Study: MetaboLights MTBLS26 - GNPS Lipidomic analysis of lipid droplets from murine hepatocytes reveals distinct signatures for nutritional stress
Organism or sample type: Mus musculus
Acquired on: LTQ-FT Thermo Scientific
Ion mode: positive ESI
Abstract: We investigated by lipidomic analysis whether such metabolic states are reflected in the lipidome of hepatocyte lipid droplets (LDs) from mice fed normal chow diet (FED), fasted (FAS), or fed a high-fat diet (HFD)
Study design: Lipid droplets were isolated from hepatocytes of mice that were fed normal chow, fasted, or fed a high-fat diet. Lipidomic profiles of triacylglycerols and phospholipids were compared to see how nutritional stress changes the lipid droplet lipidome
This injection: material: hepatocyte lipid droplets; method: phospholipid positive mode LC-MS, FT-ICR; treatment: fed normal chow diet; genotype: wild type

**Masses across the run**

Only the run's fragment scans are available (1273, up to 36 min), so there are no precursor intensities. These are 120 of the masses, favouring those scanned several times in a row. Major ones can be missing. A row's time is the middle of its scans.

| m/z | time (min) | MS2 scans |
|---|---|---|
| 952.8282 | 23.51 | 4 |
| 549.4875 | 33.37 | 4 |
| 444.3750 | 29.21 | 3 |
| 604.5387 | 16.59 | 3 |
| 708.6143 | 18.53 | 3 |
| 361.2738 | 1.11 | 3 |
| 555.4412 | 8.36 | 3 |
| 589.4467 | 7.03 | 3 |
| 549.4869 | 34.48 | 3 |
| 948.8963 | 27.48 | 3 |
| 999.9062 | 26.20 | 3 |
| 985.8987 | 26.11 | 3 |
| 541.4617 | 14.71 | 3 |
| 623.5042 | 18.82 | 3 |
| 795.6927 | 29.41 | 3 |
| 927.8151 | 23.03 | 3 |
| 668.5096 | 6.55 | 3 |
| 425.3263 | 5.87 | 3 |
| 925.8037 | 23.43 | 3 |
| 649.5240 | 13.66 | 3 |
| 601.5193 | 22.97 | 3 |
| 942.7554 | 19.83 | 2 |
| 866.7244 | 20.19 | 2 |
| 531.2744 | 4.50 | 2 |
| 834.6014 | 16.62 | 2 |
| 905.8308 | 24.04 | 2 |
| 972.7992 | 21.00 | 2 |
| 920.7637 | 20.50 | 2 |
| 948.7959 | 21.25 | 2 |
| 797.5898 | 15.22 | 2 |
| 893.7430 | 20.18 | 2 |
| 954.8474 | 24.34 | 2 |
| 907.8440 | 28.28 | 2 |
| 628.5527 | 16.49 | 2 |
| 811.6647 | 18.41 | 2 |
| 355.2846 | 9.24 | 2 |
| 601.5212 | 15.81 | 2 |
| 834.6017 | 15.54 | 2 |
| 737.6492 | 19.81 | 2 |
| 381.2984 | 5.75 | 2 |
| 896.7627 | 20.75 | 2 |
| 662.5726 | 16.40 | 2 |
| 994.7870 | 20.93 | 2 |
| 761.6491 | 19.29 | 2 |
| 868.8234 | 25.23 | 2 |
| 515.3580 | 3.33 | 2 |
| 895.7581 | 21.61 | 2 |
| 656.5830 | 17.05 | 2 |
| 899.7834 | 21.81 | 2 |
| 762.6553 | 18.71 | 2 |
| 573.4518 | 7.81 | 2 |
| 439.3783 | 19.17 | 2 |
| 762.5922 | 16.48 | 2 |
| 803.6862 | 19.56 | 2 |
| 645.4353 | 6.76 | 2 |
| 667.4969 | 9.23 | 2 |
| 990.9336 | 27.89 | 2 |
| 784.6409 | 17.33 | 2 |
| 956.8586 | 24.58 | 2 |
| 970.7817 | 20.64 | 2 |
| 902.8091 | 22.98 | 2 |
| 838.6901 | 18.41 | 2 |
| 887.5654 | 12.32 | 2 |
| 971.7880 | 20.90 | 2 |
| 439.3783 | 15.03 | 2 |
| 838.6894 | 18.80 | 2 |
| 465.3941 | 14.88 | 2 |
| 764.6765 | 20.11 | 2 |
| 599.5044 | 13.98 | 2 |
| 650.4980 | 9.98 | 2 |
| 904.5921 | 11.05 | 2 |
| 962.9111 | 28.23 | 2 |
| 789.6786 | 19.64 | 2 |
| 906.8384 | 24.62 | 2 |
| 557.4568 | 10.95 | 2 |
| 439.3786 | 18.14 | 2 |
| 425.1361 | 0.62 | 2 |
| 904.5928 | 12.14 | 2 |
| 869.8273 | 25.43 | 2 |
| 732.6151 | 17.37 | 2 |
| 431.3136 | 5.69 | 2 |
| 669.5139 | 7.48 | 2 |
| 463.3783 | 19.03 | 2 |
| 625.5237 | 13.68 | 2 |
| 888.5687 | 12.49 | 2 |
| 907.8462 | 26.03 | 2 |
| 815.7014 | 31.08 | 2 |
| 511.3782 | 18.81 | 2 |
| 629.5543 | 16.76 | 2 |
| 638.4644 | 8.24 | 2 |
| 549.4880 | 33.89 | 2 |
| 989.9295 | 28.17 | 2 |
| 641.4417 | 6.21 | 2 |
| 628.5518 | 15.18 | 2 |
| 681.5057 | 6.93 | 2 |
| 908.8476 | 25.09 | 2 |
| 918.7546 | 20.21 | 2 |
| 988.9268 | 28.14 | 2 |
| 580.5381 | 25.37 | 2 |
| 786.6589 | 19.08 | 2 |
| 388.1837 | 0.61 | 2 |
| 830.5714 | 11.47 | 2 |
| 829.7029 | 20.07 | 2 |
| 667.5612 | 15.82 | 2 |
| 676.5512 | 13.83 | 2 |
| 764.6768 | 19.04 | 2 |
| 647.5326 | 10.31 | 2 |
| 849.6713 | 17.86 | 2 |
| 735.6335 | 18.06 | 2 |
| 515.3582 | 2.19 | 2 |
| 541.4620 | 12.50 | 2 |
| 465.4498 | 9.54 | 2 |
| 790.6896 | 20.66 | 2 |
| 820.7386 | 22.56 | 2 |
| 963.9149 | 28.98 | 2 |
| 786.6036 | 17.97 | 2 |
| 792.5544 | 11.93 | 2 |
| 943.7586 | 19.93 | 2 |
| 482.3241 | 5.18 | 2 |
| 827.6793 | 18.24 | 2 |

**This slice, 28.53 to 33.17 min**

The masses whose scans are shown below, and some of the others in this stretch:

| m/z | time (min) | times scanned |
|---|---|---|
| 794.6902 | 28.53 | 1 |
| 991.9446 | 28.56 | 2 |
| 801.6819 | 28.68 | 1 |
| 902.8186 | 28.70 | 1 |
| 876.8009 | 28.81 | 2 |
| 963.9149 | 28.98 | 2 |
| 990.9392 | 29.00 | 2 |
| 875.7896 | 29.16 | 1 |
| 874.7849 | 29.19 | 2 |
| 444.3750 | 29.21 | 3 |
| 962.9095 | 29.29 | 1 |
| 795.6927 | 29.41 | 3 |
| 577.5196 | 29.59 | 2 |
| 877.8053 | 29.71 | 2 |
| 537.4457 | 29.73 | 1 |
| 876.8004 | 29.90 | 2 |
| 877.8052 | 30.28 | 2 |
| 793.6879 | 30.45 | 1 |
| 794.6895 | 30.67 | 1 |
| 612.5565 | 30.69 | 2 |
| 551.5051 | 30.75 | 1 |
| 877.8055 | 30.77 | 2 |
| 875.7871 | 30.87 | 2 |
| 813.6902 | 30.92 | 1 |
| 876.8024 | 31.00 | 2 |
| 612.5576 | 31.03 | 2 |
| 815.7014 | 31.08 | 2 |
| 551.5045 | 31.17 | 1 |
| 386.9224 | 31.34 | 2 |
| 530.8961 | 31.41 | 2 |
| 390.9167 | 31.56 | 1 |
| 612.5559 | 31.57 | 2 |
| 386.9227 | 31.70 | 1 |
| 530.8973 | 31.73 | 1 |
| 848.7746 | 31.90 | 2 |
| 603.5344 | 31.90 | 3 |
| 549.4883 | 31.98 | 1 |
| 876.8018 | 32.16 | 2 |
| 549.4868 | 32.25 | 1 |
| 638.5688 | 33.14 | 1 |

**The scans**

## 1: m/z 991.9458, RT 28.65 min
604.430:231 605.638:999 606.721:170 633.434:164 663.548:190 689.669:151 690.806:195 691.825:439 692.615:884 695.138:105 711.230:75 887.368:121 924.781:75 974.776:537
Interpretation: Tentative composition C63H124NO6+. The selected precursor is its M+1 isotope peak.

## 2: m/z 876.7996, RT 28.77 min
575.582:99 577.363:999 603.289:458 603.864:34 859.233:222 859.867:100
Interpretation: Tentative composition C55H106NO6+. A better scan would help confirm this. Some main peaks are unassigned, so the spectrum may be mixed.

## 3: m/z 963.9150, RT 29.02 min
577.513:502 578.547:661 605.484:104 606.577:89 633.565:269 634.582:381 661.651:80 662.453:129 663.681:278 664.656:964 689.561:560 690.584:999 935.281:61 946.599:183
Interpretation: Tentative composition C61H120NO6+. The selected precursor is its M+1 isotope peak.

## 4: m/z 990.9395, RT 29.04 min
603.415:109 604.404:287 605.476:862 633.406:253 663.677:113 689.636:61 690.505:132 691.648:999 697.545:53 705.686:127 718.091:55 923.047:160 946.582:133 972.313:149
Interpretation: Tentative composition C63H124NO6+. Some main peaks are unassigned, so the spectrum may be mixed.

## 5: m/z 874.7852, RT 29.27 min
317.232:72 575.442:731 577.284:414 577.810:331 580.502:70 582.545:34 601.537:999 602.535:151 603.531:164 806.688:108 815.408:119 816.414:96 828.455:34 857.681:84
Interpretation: Tentative composition C55H104NO6+.

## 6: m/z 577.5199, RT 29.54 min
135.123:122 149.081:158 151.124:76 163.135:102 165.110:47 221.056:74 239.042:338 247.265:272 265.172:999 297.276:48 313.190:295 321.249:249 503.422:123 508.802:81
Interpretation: Tentative composition C37H69O4+. Some main peaks are unassigned, so the spectrum may be mixed.

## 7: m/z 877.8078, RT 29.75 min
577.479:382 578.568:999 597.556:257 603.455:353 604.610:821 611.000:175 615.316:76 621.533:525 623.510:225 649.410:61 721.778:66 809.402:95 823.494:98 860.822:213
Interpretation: Tentative composition C55H106NO6+. The selected precursor is its M+1 isotope peak.

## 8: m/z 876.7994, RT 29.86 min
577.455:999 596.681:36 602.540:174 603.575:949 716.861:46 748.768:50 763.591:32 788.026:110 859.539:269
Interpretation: Tentative composition C55H106NO6+. A better scan would help confirm this. Some main peaks are unassigned, so the spectrum may be mixed.

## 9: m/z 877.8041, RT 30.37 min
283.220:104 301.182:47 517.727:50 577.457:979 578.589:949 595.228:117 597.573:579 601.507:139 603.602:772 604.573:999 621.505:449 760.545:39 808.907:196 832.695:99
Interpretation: Tentative composition C55H106NO6+. The selected precursor is its M+1 isotope peak.

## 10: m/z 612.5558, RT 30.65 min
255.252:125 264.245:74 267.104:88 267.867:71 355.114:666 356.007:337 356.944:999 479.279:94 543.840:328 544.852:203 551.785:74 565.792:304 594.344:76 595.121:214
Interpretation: Tentative composition C37H74NO5+. A better scan would help confirm this. Some main peaks are unassigned, so the spectrum may be mixed.

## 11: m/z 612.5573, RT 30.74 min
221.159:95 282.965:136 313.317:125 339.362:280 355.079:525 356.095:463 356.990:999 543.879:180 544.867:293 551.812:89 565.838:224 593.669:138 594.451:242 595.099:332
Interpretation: Tentative composition C37H74NO5+. Some main peaks are unassigned, so the spectrum may be mixed.

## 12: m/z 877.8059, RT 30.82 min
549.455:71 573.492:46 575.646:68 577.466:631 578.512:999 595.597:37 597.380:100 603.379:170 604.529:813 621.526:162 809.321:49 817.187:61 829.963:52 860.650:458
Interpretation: Tentative composition C55H106NO6+. The selected precursor is its M+1 isotope peak.

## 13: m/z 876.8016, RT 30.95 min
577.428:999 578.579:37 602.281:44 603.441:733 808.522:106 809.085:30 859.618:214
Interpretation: Tentative composition C55H106NO6+. A better scan would help confirm this. Some main peaks are unassigned, so the spectrum may be mixed.

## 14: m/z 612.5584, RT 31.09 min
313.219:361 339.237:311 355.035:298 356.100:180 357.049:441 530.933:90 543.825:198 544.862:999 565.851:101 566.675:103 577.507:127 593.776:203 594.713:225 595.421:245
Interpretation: Tentative composition C37H74NO5+. A better scan would help confirm this. Some main peaks are unassigned, so the spectrum may be mixed.

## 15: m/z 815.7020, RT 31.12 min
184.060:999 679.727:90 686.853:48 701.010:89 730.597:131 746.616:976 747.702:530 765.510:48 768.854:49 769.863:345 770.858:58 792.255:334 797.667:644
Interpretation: Tentative composition C47H96N2O6P+. A better scan would help confirm this.

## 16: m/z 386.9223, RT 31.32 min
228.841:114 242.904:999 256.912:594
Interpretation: Likely inorganic or metal-containing ion.

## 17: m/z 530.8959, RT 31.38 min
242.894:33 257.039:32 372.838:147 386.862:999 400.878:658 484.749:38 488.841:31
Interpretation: Likely inorganic or metal-containing ion. A better scan would help confirm this.

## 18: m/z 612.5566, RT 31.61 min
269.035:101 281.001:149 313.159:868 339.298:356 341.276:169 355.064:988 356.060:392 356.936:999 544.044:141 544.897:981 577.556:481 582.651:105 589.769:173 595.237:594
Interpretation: Tentative composition C37H74NO5+. A better scan would help confirm this. Some main peaks are unassigned, so the spectrum may be mixed.

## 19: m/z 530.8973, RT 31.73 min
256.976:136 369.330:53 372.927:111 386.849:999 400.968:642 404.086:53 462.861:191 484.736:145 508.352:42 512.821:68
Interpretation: Likely inorganic or metal-containing ion.

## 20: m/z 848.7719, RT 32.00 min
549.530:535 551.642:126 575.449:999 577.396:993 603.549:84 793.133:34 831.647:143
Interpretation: Tentative composition C53H102NO6+. A better scan would help confirm this. Some main peaks are unassigned, so the spectrum may be mixed.

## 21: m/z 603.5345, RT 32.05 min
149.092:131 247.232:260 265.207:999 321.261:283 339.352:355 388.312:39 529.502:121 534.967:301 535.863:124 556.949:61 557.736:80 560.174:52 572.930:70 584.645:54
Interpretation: Tentative composition C39H71O4+. Some main peaks are unassigned, so the spectrum may be mixed.

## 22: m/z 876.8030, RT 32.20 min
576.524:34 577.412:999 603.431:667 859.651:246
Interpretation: Tentative composition C55H106NO6+. Some main peaks are unassigned, so the spectrum may be mixed.

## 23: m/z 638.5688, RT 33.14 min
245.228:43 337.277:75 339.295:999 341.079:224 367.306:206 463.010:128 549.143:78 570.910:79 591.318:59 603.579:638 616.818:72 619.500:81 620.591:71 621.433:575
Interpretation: Tentative composition C39H76NO5+.

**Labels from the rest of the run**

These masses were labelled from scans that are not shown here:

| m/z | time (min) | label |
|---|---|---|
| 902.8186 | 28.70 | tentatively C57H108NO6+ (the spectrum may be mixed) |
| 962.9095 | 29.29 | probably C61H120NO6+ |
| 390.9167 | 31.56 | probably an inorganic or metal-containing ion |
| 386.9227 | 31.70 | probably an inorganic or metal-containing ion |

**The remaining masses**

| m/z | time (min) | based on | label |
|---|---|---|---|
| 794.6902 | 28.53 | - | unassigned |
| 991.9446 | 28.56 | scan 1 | perhaps an isotope peak of C63H124NO6+ |
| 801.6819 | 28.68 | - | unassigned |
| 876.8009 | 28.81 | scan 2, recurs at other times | tentatively C55H106NO6+ (the spectrum may be mixed) (perhaps background, or a peak's tail) |
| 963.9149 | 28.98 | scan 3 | perhaps an isotope peak of C61H120NO6+ |
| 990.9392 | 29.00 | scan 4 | tentatively C63H124NO6+ (the spectrum may be mixed) |
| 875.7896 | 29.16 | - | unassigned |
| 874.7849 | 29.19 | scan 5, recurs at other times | tentatively C55H104NO6+ (perhaps background, or a peak's tail) |
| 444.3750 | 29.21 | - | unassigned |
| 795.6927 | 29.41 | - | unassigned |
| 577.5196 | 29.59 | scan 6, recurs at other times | tentatively C37H69O4+ (the spectrum may be mixed) (perhaps background, or a peak's tail) |
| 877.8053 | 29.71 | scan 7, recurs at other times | perhaps an isotope peak of C55H106NO6+ (perhaps background, or a peak's tail) |
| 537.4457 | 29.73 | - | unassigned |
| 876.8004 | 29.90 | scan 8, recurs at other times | tentatively C55H106NO6+ (the spectrum may be mixed) (perhaps background, or a peak's tail) |
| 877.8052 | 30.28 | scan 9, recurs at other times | perhaps an isotope peak of C55H106NO6+ (perhaps background, or a peak's tail) |
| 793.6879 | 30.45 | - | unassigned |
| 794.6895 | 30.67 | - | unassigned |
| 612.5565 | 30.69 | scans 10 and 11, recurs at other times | tentatively C37H74NO5+ (the spectrum may be mixed) (perhaps background, or a peak's tail) |
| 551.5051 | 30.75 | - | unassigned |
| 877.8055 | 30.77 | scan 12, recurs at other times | perhaps an isotope peak of C55H106NO6+ (perhaps background, or a peak's tail) |
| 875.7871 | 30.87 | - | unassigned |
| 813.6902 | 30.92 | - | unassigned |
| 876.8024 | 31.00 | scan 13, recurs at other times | tentatively C55H106NO6+ (the spectrum may be mixed) (perhaps background, or a peak's tail) |
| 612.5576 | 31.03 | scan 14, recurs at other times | tentatively C37H74NO5+ (the spectrum may be mixed) (perhaps background, or a peak's tail) |
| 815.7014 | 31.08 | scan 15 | tentatively C47H96N2O6P+ |
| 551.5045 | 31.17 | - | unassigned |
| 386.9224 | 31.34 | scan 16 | probably an inorganic or metal-containing ion |
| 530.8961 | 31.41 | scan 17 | probably an inorganic or metal-containing ion |
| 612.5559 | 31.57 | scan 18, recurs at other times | tentatively C37H74NO5+ (the spectrum may be mixed) (perhaps background, or a peak's tail) |
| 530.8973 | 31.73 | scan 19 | probably an inorganic or metal-containing ion |
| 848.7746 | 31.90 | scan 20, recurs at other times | tentatively C53H102NO6+ (the spectrum may be mixed) (perhaps background, or a peak's tail) |
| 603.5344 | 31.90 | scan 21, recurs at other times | tentatively C39H71O4+ (the spectrum may be mixed) (perhaps background, or a peak's tail) |
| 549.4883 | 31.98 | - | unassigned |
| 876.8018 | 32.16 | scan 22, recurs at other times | tentatively C55H106NO6+ (the spectrum may be mixed) (perhaps background, or a peak's tail) |
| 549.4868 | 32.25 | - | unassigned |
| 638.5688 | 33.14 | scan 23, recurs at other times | tentatively C39H76NO5+ (perhaps background, or a peak's tail) |